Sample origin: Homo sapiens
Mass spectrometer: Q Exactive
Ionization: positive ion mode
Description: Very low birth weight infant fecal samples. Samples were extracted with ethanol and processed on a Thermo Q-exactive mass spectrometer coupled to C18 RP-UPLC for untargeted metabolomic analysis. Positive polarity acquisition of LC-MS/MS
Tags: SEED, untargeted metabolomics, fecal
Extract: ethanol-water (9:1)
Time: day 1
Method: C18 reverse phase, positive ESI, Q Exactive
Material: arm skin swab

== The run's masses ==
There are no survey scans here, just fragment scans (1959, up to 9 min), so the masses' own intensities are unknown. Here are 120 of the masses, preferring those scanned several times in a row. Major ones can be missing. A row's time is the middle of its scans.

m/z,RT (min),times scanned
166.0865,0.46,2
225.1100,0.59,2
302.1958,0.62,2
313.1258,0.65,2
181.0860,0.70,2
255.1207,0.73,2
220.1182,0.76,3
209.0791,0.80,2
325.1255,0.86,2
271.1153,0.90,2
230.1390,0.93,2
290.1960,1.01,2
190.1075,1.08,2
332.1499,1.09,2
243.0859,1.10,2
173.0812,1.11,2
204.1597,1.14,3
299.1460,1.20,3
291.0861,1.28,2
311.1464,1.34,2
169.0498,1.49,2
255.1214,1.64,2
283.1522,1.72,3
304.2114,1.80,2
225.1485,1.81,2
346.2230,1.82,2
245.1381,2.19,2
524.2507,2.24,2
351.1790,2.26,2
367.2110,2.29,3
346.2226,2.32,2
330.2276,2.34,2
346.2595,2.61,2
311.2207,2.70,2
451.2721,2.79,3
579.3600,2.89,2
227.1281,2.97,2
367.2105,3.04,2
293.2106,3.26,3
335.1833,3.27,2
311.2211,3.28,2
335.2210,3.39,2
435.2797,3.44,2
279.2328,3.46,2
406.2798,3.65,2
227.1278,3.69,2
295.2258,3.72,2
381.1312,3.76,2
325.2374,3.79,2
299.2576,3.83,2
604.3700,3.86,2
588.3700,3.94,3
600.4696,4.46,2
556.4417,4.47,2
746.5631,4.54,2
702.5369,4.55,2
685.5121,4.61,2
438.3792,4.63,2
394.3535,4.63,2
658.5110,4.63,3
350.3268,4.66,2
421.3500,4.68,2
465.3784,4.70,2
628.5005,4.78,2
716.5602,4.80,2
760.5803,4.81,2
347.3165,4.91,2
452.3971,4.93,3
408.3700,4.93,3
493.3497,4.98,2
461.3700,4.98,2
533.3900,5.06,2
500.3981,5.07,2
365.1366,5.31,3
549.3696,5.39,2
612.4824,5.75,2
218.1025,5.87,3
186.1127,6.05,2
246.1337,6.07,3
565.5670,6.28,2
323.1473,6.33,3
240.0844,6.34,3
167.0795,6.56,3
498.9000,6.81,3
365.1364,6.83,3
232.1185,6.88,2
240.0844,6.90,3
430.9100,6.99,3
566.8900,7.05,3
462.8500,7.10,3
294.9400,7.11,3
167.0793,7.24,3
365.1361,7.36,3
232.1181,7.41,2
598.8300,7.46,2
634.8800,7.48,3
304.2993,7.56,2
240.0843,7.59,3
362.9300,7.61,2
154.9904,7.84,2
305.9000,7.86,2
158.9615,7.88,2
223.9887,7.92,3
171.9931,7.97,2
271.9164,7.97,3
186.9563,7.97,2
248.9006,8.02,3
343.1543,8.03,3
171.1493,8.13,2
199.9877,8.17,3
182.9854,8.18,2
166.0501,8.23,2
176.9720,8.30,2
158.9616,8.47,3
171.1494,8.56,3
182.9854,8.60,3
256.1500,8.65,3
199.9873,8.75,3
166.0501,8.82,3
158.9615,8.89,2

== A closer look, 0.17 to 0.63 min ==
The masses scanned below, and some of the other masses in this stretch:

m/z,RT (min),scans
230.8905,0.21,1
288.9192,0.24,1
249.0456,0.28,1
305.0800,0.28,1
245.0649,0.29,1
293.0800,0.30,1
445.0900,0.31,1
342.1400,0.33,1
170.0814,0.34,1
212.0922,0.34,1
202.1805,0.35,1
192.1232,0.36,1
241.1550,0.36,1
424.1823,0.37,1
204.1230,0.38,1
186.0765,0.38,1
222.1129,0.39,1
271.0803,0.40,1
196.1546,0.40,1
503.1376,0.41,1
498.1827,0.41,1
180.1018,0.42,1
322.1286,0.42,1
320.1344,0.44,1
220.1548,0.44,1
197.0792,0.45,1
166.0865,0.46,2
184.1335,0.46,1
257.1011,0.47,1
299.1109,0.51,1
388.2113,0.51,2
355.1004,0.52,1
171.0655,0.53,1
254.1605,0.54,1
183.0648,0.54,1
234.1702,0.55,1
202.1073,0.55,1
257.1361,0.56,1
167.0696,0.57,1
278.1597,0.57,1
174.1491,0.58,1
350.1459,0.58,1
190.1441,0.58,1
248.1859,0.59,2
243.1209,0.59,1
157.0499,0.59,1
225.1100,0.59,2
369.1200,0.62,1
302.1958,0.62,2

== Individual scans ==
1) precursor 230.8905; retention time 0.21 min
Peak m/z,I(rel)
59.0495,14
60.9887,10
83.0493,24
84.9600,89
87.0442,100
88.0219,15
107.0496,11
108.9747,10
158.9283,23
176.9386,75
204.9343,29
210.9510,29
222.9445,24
Reads as inorganic or metal-containing ion.

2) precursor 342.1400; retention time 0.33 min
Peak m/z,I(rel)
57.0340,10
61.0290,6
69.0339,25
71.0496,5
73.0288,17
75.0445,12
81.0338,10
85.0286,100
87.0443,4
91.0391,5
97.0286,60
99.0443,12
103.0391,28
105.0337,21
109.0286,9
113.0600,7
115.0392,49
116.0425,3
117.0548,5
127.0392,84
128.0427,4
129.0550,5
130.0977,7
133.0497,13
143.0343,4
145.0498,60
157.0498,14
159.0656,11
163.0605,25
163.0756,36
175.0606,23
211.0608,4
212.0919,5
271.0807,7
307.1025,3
C12H24NO10+; most likely C12H20O10 as [M+NH4]+. No structure assigned.
Structure candidates for C12H20O10 [M+NH4]+, most likely first:
  bis-fructose 2',1:2,1'-dianhydride, OCC1OC2(COC3(CO2)OC(CO)C(O)C3O)C(O)C1O (11%)
  OCC1OC(O)C(O)C(O)C1OC1OC2COC(C2O)C1O (10%)
  OCC1OC2OCC3(OCC(O)C(O)C3O)OC2C(O)C1O (10%)
  OCC1OC2OC3C(OC(CO)C(O)C3O)OC2C(O)C1O (10%)
  OCC1OC2OCC3(OC(CO)C(O)C3O)OC2C(O)C1O (9%)
  something else (50%)
Annotated peaks:
  57.0340 = C3H5O+
  61.0290 = C2H5O2+
  69.0339 = C4H5O+
  71.0496 = C4H7O+
  73.0288 = C3H5O2+
  75.0445 = C3H7O2+
  81.0338 = C5H5O+
  85.0286 = C4H5O2+
  87.0443 = C4H7O2+
  91.0391 = C3H7O3+
  97.0286 = C5H5O2+
  99.0443 = C5H7O2+
  103.0391 = C4H7O3+
  105.0337 = C7H5O+
  109.0286 = C6H5O2+
  113.0600 = C6H9O2+
  115.0392 = C5H7O3+
  117.0548 = C5H9O3+
  127.0392 = C6H7O3+
  129.0550 = C6H9O3+
  133.0497 = C5H9O4+
  143.0343 = C6H7O4+
  145.0498 = C6H9O4+
  157.0498 = C7H9O4+
  159.0656 = C7H11O4+
  163.0605 = C6H11O5+
  163.0756 = C10H11O2+
  175.0606 = C7H11O5+
  212.0919 = C10H14NO4+
  271.0807 = C12H15O7+

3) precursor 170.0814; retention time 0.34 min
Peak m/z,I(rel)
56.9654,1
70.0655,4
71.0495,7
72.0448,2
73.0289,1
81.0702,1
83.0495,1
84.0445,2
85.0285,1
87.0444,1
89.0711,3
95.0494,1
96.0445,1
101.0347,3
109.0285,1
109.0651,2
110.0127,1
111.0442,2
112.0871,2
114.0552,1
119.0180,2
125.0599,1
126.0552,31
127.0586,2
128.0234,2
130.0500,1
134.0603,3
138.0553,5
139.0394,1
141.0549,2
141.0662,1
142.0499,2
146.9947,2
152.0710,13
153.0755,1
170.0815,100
The ion is C8H12NO3+.
Structure candidates for C8H12NO3 [M+H]+, most likely first:
  1-(2-hydroxyethyl)-2-methylpyridin-1-ium-3,4-diol, Cc1c(O)c(O)cc[n+]1CCO (10%)
  something else (90%)
Annotated peaks:
  70.0655 = C4H8N+
  71.0495 = C4H7O+ (C4H5NO2 lost)
  72.0448 = C3H6NO+ (C5H6O2 lost)
  84.0445 = C4H6NO+ (C4H6O2 lost)
  109.0651 = C7H9O+ (CH3NO2 lost)
  111.0442 = C6H7O2+ (C2H5NO lost)
  126.0552 = C6H8NO2+ (C2H4O lost)
  134.0603 = C8H8NO+ (2 H2O lost)
  138.0553 = C7H8NO2+ (CH4O lost)
  141.0549 = C7H9O3+ (CH3N lost)
  142.0499 = C6H8NO3+ (C2H4 lost)
  152.0710 = C8H10NO2+ (H2O lost)
  170.0815 = C8H12NO3+ precursor

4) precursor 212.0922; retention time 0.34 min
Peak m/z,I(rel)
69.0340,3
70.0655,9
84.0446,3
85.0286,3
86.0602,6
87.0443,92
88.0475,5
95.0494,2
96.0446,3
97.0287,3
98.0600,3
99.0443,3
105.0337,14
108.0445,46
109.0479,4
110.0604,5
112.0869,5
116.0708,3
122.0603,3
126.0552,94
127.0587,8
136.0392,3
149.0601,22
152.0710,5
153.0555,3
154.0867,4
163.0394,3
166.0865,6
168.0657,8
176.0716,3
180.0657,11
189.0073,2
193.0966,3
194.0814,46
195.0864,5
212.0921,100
The ion is C10H14NO4+.
Structure candidates for C10H13NO4 [M+H]+, most likely first:
  4-[2-formyl-5-(hydroxymethyl)pyrrol-1-yl]butanoic acid, O=Cc1ccc(CO)n1CCCC(=O)O (15%)
  4-[5-hydroxy-2-(hydroxymethyl)pyridin-1-ium-1-yl]butanoate, O=C([O-])CCC[n+]1cc(O)ccc1CO (8%)
  4-(3-hydroxy-2-methyl-4-oxo-1-pyridinyl)butanoic acid, Cc1c(O)c(=O)ccn1CCCC(=O)O (3%)
  something else (74%)
Annotated peaks:
  70.0655 = C4H8N+
  86.0602 = C4H8NO+
  87.0443 = C4H7O2+
  105.0337 = C7H5O+
  108.0445 = C6H6NO+
  110.0604 = C6H8NO+
  126.0552 = C6H8NO2+ (C4H6O2 lost)
  149.0601 = C9H9O2+ (CH5NO2 lost)
  152.0710 = C8H10NO2+ (C2H4O2 lost)
  166.0865 = C9H12NO2+ (CH2O2 lost)
  168.0657 = C8H10NO3+ (C2H4O lost)
  180.0657 = C9H10NO3+ (CH4O lost)
  194.0814 = C10H12NO3+ (H2O lost)
  212.0921 = C10H14NO4+ precursor

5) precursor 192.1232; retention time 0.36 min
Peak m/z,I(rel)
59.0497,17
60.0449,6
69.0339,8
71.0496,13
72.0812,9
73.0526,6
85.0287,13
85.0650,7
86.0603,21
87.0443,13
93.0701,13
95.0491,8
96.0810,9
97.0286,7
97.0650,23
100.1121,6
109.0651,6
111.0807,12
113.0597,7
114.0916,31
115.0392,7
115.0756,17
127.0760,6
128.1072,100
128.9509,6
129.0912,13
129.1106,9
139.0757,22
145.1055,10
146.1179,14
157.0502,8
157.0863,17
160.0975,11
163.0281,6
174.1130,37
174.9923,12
The ion is C8H18NO4+.
Annotated peaks:
  59.0497 = C3H7O+
  69.0339 = C4H5O+
  71.0496 = C4H7O+
  85.0287 = C4H5O2+
  85.0650 = C5H9O+
  87.0443 = C4H7O2+
  93.0701 = C7H9+
  95.0491 = C6H7O+
  97.0286 = C5H5O2+
  97.0650 = C6H9O+
  109.0651 = C7H9O+
  111.0807 = C7H11O+
  113.0597 = C6H9O2+
  115.0392 = C5H7O3+
  115.0756 = C6H11O2+ (C2H7NO2 lost)
  127.0760 = C7H11O2+
  129.0912 = C7H13O2+ (CH5NO2 lost)
  139.0757 = C8H11O2+ (2 H2O + NH3 lost)
  157.0863 = C8H13O3+ (H2O + NH3 lost)
  160.0975 = C7H14NO3+ (CH4O lost)
  174.1130 = C8H16NO3+ (H2O lost)

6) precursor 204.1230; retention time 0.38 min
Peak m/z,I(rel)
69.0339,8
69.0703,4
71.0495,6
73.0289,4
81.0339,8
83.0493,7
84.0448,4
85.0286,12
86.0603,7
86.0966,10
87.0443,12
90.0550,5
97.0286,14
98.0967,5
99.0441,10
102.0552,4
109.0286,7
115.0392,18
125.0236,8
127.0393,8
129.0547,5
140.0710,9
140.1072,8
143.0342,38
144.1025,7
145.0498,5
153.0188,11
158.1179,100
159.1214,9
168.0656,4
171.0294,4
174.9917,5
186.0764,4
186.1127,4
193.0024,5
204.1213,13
The ion is C9H18NO4+. Class: Carboxylic acids and derivatives.
Annotated peaks:
  69.0339 = C4H5O+
  71.0495 = C4H7O+
  81.0339 = C5H5O+
  83.0493 = C5H7O+
  85.0286 = C4H5O2+
  86.0603 = C4H8NO+
  86.0966 = C5H12N+
  87.0443 = C4H7O2+
  90.0550 = C3H8NO2+
  97.0286 = C5H5O2+
  98.0967 = C6H12N+
  99.0441 = C5H7O2+
  102.0552 = C4H8NO2+
  109.0286 = C6H5O2+
  115.0392 = C5H7O3+ (C4H11NO lost)
  127.0393 = C6H7O3+
  129.0547 = C6H9O3+ (C3H9NO lost)
  140.0710 = C7H10NO2+
  140.1072 = C8H14NO+ (CH2O2 + H2O lost)
  144.1025 = C7H14NO2+ (C2H4O2 lost)
  145.0498 = C6H9O4+ (C3H9N lost)
  158.1179 = C8H16NO2+ (CH2O2 lost)
  186.1127 = C9H16NO3+ (H2O lost)
  204.1213 = C9H18NO4+ precursor

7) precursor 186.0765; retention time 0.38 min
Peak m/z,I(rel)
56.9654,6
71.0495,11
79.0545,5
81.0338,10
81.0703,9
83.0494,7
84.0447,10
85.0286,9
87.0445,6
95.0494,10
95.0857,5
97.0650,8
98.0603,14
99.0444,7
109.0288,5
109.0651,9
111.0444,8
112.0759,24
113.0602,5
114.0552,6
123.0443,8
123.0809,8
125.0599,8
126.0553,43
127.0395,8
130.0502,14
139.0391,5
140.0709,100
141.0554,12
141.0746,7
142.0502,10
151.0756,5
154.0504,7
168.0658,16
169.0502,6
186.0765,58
The ion is C8H12NO4+.
Annotated peaks:
  71.0495 = C4H7O+
  79.0545 = C6H7+
  81.0338 = C5H5O+
  81.0703 = C6H9+
  83.0494 = C5H7O+
  84.0447 = C4H6NO+
  85.0286 = C4H5O2+
  87.0445 = C4H7O2+ (C4H5NO2 lost)
  95.0494 = C6H7O+ (C2H5NO3 lost)
  95.0857 = C7H11+ (CHNO4 lost)
  97.0650 = C6H9O+ (C2H3NO3 lost)
  98.0603 = C5H8NO+ (C3H4O3 lost)
  99.0444 = C5H7O2+ (C3H5NO2 lost)
  109.0288 = C6H5O2+ (C2H7NO2 lost)
  109.0651 = C7H9O+ (CH3NO3 lost)
  111.0444 = C6H7O2+ (C2H5NO2 lost)
  112.0759 = C6H10NO+ (C2H2O3 lost)
  113.0602 = C6H9O2+ (C2H3NO2 lost)
  114.0552 = C5H8NO2+ (C3H4O2 lost)
  123.0443 = C7H7O2+ (CH5NO2 lost)
  125.0599 = C7H9O2+ (CH3NO2 lost)
  126.0553 = C6H8NO2+ (C2H4O2 lost)
  127.0395 = C6H7O3+ (C2H5NO lost)
  130.0502 = C5H8NO3+ (C3H4O lost)
  139.0391 = C7H7O3+ (CH5NO lost)
  140.0709 = C7H10NO2+ (CH2O2 lost)
  141.0554 = C7H9O3+ (CH3NO lost)
  142.0502 = C6H8NO3+ (C2H4O lost)
  154.0504 = C7H8NO3+ (CH4O lost)
  168.0658 = C8H10NO3+ (H2O lost)
  169.0502 = C8H9O4+ (NH3 lost)
  186.0765 = C8H12NO4+ precursor

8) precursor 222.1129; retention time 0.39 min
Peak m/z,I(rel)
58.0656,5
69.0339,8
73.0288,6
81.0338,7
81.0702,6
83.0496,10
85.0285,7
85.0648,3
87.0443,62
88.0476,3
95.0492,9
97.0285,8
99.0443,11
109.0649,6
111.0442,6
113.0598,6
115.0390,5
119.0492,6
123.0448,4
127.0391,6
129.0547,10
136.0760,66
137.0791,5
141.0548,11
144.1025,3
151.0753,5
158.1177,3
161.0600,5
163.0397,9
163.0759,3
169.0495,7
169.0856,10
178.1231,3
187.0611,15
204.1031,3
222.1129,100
C12H16NO3+; most likely C12H15NO3 as [M+H]+. No structure assigned.
Annotated peaks:
  58.0656 = C3H8N+
  69.0339 = C4H5O+
  73.0288 = C3H5O2+
  81.0338 = C5H5O+
  81.0702 = C6H9+
  83.0496 = C5H7O+
  85.0285 = C4H5O2+
  85.0648 = C5H9O+
  87.0443 = C4H7O2+
  95.0492 = C6H7O+
  97.0285 = C5H5O2+
  99.0443 = C5H7O2+
  109.0649 = C7H9O+
  111.0442 = C6H7O2+
  113.0598 = C6H9O2+
  115.0390 = C5H7O3+
  119.0492 = C8H7O+
  123.0448 = C7H7O2+ (C5H9NO lost)
  127.0391 = C6H7O3+ (C6H9N lost)
  129.0547 = C6H9O3+ (C6H7N lost)
  136.0760 = C8H10NO+ (C4H6O2 lost)
  141.0548 = C7H9O3+ (C5H7N lost)
  151.0753 = C9H11O2+ (C3H5NO lost)
  161.0600 = C10H9O2+ (C2H7NO lost)
  163.0397 = C9H7O3+ (C3H9N lost)
  163.0759 = C10H11O2+ (C2H5NO lost)
  169.0856 = C9H13O3+ (C3H3N lost)
  178.1231 = C11H16NO+ (CO2 lost)
  204.1031 = C12H14NO2+ (H2O lost)
  222.1129 = C12H16NO3+ precursor

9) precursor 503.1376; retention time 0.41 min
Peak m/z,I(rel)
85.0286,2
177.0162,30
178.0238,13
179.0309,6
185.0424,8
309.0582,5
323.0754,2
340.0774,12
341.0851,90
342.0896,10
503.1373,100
C19H28NaO14+; most likely C19H28O14 as [M+Na]+. No structure assigned. Class: Organooxygen compounds.
Structure candidates for C19H28O14 [M+Na]+, most likely first:
  COc1cc(O)cc(OC2OC(CO)C(O)C(O)C2O)c1OC1OC(CO)C(O)C(O)C1O (in silico) (11%)
  COc1c(OC2OC(CO)C(O)C(O)C2O)ccc(OC2OC(CO)C(O)C(O)C2O)c1O (in silico) (4%)
  COc1cc(OC2OC(CO)C(O)C(O)C2O)cc(O)c1OC1OC(CO)C(O)C(O)C1O (in silico) (4%)
  something else (81%)
Annotated peaks:
  177.0162 = C7H6NaO4+
  178.0238 = C7H7NaO4+•
  179.0309 = C7H8NaO4+
  185.0424 = C6H10NaO5+
  309.0582 = C12H14NaO8+
  340.0774 = C13H17NaO9+•
  341.0851 = C13H18NaO9+
  503.1373 = C19H28NaO14+ precursor

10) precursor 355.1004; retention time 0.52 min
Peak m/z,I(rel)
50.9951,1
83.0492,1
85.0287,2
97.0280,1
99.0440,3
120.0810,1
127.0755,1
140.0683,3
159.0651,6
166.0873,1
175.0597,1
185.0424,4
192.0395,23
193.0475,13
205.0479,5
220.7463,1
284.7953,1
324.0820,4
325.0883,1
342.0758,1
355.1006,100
[M+Na]+ of C14H20O9; a weak lead is Leonuriside A, COc1cc(O)cc(OC)c1OC1OC(CO)C(O)C(O)C1O or something close to it. Class: Organooxygen compounds.
Structure candidates for C14H20O9 [M+Na]+, most likely first:
  Leonuriside A, COc1cc(O)cc(OC)c1OC1OC(CO)C(O)C(O)C1O (32%)
  Koaburaside, COc1cc(OC2OC(CO)C(O)C(O)C2O)cc(OC)c1O (16%)
  something else (52%)
Annotated peaks:
  83.0492 = C5H7O+
  85.0287 = C4H5O2+
  97.0280 = C5H5O2+
  99.0440 = C5H7O2+
  127.0755 = C7H11O2+
  159.0651 = C7H11O4+
  175.0597 = C7H11O5+
  185.0424 = C6H10NaO5+
  192.0395 = C8H9NaO4+•
  193.0475 = C8H10NaO4+
  205.0479 = C9H10NaO4+
  324.0820 = C13H17NaO8+•
  355.1006 = C14H20NaO9+ precursor

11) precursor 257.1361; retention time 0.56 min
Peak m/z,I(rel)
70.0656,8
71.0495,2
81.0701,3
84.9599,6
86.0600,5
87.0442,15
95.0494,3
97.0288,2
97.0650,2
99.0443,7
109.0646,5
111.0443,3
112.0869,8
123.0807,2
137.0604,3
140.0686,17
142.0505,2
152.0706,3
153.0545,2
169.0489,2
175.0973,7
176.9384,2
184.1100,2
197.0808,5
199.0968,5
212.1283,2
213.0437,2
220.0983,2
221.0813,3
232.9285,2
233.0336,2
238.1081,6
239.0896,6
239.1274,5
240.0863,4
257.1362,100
Ranked ion formulas (unconfirmed): C9H17N6O3+ 0.69. If right, neutral C9H16N6O3, [M+H]+. Assuming C9H17N6O3+: fragment formulas: 142.0505 C6H8NO3+, 112.0869 C5H10N3+, 99.0443 C5H7O2+, 97.0288 C5H5O2+, 87.0442 C4H7O2+, 86.0600 C4H8NO+, 71.0495 C4H7O+, 70.0656 C4H8N+. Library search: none.

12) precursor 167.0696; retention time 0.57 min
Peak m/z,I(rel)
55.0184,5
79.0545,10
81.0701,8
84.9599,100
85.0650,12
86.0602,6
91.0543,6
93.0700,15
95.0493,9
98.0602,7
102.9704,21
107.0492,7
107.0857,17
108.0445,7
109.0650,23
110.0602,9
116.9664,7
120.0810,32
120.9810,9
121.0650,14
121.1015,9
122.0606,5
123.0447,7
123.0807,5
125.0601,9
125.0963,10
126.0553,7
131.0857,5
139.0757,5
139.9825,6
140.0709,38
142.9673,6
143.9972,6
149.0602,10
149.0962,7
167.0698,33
Precursor loses CH2O2 to 121.0650, C2H2O3 to 93.0700. Low-mass fragments fit 126.0553 C6H8NO2+, 125.0601 C7H9O2+, 123.0447 C7H7O2+, 121.0650 C8H9O+, 107.0857 C8H11+, 93.0700 C7H9+, 91.0543 C7H7+, 86.0602 C4H8NO+, 85.0650 C5H9O+, 81.0701 C6H9+, 79.0545 C6H7+, 55.0184 C3H3O+. No formula scored well. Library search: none.

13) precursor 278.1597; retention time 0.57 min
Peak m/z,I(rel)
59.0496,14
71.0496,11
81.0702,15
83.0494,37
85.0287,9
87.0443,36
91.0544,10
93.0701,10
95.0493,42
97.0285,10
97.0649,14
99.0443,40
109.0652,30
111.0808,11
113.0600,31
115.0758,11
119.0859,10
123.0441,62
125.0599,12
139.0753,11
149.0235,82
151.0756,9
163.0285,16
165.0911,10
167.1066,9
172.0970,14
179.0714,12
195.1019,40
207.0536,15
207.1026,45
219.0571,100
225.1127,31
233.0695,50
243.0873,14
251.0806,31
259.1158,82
C12H24NO6+; most likely C12H20O6 as [M+NH4]+. No structure assigned.
Annotated peaks:
  59.0496 = C3H7O+
  71.0496 = C4H7O+
  81.0702 = C6H9+
  83.0494 = C5H7O+
  85.0287 = C4H5O2+
  87.0443 = C4H7O2+
  91.0544 = C7H7+
  93.0701 = C7H9+
  95.0493 = C6H7O+
  97.0285 = C5H5O2+
  97.0649 = C6H9O+
  99.0443 = C5H7O2+
  109.0652 = C7H9O+
  111.0808 = C7H11O+
  113.0600 = C6H9O2+
  115.0758 = C6H11O2+
  119.0859 = C9H11+
  123.0441 = C7H7O2+
  125.0599 = C7H9O2+
  139.0753 = C8H11O2+
  149.0235 = C8H5O3+
  151.0756 = C9H11O2+
  165.0911 = C10H13O2+
  167.1066 = C10H15O2+
  172.0970 = C8H14NO3+
  179.0714 = C10H11O3+
  195.1019 = C11H15O3+
  207.1026 = C12H15O3+
  225.1127 = C12H17O4+ (2 H2O + NH3 lost)

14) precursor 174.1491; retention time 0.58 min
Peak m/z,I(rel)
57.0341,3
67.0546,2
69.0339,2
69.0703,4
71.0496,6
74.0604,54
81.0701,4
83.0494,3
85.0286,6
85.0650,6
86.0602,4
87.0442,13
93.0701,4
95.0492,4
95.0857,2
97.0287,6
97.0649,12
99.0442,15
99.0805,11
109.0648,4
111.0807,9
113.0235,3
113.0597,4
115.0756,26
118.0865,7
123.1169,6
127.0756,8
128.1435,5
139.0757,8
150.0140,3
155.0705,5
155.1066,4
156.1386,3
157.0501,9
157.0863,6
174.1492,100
[M+H]+ of C9H19NO2; best candidate, uncertain: CC1(C)CC(O)CC(C)(C)N1O.
Structure candidates for C9H19NO2 [M+H]+, most likely first:
  CC1(C)CC(O)CC(C)(C)N1O (54%)
  3,3,7,7-tetramethyloxazepan-5-ol, CC1(C)CC(O)CC(C)(C)ON1 (3%)
  something else (43%)
Annotated peaks:
  57.0341 = C3H5O+
  67.0546 = C5H7+
  69.0339 = C4H5O+
  69.0703 = C5H9+
  71.0496 = C4H7O+
  74.0604 = C3H8NO+
  81.0701 = C6H9+
  83.0494 = C5H7O+
  85.0286 = C4H5O2+
  85.0650 = C5H9O+ (C4H11NO lost)
  86.0602 = C4H8NO+ (C5H12O lost)
  87.0442 = C4H7O2+ (C5H13N lost)
  93.0701 = C7H9+
  95.0492 = C6H7O+
  95.0857 = C7H11+
  97.0649 = C6H9O+
  99.0805 = C6H11O+ (C3H9NO lost)
  111.0807 = C7H11O+
  115.0756 = C6H11O2+ (C3H9N lost)
  118.0865 = C5H12NO2+ (C4H8 lost)
  128.1435 = C8H18N+ (CH2O2 lost)
  156.1386 = C9H18NO+ (H2O lost)
  174.1492 = C9H20NO2+ precursor

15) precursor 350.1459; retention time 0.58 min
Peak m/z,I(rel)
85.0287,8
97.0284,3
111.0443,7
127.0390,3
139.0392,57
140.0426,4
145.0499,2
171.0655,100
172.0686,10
Appears at about the same time as scan 10, and together they fit one molecule, C14H20O9, as [M+Na]+ there and [M+NH4]+ here. So this ion is probably C14H24NO9+.
Structure candidates for C14H20O9 [M+NH4]+, most likely first:
  Koaburaside, COc1cc(OC2OC(CO)C(O)C(O)C2O)cc(OC)c1O (23%)
  Leonuriside A, COc1cc(O)cc(OC)c1OC1OC(CO)C(O)C(O)C1O (10%)
  COc1ccc(O)c(OC2OC(CO)C(O)C(O)C2O)c1OC (5%)
  something else (62%)
Annotated peaks:
  85.0287 = C4H5O2+
  111.0443 = C6H7O2+
  139.0392 = C7H7O3+
  171.0655 = C8H11O4+

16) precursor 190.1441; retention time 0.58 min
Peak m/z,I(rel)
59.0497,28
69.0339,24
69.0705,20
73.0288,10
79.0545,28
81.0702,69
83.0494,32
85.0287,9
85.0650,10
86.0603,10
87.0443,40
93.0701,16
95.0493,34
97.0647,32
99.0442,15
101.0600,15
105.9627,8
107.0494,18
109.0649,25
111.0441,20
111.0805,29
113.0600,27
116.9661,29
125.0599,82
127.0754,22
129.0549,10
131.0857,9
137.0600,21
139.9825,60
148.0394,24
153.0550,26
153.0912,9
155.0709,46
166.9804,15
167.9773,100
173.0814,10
C9H20NO3+; most likely C9H16O3 as [M+NH4]+. No structure assigned.
Annotated peaks:
  59.0497 = C3H7O+
  69.0339 = C4H5O+
  69.0705 = C5H9+
  73.0288 = C3H5O2+
  79.0545 = C6H7+
  81.0702 = C6H9+
  83.0494 = C5H7O+
  85.0287 = C4H5O2+
  85.0650 = C5H9O+
  87.0443 = C4H7O2+
  93.0701 = C7H9+
  95.0493 = C6H7O+
  97.0647 = C6H9O+
  99.0442 = C5H7O2+
  101.0600 = C5H9O2+ (C4H11NO lost)
  109.0649 = C7H9O+
  111.0805 = C7H11O+
  113.0600 = C6H9O2+
  127.0754 = C7H11O2+

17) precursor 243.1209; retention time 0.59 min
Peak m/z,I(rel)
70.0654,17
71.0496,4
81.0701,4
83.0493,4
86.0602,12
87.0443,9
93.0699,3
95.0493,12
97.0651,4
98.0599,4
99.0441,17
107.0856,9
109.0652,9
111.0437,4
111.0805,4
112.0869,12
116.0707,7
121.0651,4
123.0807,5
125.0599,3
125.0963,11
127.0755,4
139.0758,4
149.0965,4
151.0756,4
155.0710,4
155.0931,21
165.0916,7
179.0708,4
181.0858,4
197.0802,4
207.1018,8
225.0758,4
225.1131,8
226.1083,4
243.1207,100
Precursor loses C2H6O to 197.0802. Low-mass fragments fit 112.0869 C5H10N3+, 107.0856 C8H11+, 93.0699 C7H9+, 87.0443 C4H7O2+, 86.0602 C4H8NO+, 81.0701 C6H9+, 71.0496 C4H7O+, 70.0654 C4H8N+. No formula scored well. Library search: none.

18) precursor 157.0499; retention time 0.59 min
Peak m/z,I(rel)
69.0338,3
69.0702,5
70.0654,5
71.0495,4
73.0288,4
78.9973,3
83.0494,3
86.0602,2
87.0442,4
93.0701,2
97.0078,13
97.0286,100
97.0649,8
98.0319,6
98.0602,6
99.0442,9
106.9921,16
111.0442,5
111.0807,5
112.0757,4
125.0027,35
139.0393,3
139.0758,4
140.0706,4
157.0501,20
C7H9O4+; most likely C7H8O4 as [M+H]+. No structure assigned.
Structure candidates for C7H8O4 [M+H]+, most likely first:
  [(2R)-4-methyl-5-oxo-2H-furan-2-yl] acetate, CC(=O)OC1C=C(C)C(=O)O1 (18%)
  4-carboxymethyl-3-methylbut-2-en-1,4-olide, CC1=CC(=O)OC1CC(=O)O (4%)
  something else (78%)
Annotated peaks:
  69.0702 = C5H9+ (C2O4 lost)
  73.0288 = C3H5O2+ (C4H4O2 lost)
  87.0442 = C4H7O2+ (C3H2O2 lost)
  97.0286 = C5H5O2+ (C2H4O2 lost)
  99.0442 = C5H7O2+ (C2H2O2 lost)
  111.0442 = C6H7O2+ (CH2O2 lost)
  157.0501 = C7H9O4+ precursor

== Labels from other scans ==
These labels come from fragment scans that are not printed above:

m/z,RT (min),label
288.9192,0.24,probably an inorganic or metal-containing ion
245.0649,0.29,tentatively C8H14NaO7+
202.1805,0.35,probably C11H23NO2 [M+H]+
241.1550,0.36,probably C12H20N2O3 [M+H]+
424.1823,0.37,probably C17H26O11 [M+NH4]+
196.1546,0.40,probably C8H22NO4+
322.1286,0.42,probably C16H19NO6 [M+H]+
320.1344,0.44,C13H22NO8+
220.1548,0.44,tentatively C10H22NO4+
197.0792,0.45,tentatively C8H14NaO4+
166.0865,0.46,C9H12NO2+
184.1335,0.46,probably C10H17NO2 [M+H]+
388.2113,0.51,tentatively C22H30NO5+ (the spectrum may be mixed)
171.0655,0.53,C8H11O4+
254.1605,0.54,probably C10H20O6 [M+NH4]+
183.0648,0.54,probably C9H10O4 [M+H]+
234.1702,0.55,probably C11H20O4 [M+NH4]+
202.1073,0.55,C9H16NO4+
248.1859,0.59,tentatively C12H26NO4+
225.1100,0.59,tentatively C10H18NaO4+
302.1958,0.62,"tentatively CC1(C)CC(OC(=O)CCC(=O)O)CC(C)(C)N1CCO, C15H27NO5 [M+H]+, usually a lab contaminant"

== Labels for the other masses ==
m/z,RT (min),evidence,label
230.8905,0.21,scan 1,probably an inorganic or metal-containing ion
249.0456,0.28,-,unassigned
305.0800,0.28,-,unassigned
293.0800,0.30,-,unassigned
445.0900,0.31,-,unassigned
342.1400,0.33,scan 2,probably C12H20O10 [M+NH4]+
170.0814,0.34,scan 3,C8H12NO3+
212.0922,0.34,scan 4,C10H14NO4+
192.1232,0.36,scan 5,C8H18NO4+
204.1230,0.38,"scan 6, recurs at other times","C9H18NO4+ (perhaps background, or a peak's tail)"
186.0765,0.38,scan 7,C8H12NO4+
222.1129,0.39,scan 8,probably C12H15NO3 [M+H]+
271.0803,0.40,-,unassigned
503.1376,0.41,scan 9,probably C19H28O14 [M+Na]+
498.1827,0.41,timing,probably [M+NH4]+ of the molecule that gives 503.1376 (C19H28O14)
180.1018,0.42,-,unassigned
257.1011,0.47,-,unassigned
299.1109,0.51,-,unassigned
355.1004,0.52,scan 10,"tentatively Leonuriside A or an isomer, C14H20O9 [M+Na]+"
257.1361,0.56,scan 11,unassigned
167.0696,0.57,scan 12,unassigned
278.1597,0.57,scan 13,probably C12H20O6 [M+NH4]+
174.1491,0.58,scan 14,"tentatively CC1(C)CC(O)CC(C)(C)N1O, C9H19NO2 [M+H]+"
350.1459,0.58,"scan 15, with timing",probably [M+NH4]+ of the molecule that gives 355.1004 (tentatively Leonuriside A or an isomer)
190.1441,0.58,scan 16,probably C9H16O3 [M+NH4]+
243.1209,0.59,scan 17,unassigned
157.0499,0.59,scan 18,probably C7H8O4 [M+H]+
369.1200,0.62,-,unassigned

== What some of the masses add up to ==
- At 0.41 min, 2 masses probably come from one molecule, C19H28O14: 503.1376 [M+Na]+ and 498.1827 [M+NH4]+.
- At 0.52 min, 2 masses probably come from one molecule, tentatively Leonuriside A or an isomer (C14H20O9): 355.1004 [M+Na]+ and 350.1459 [M+NH4]+.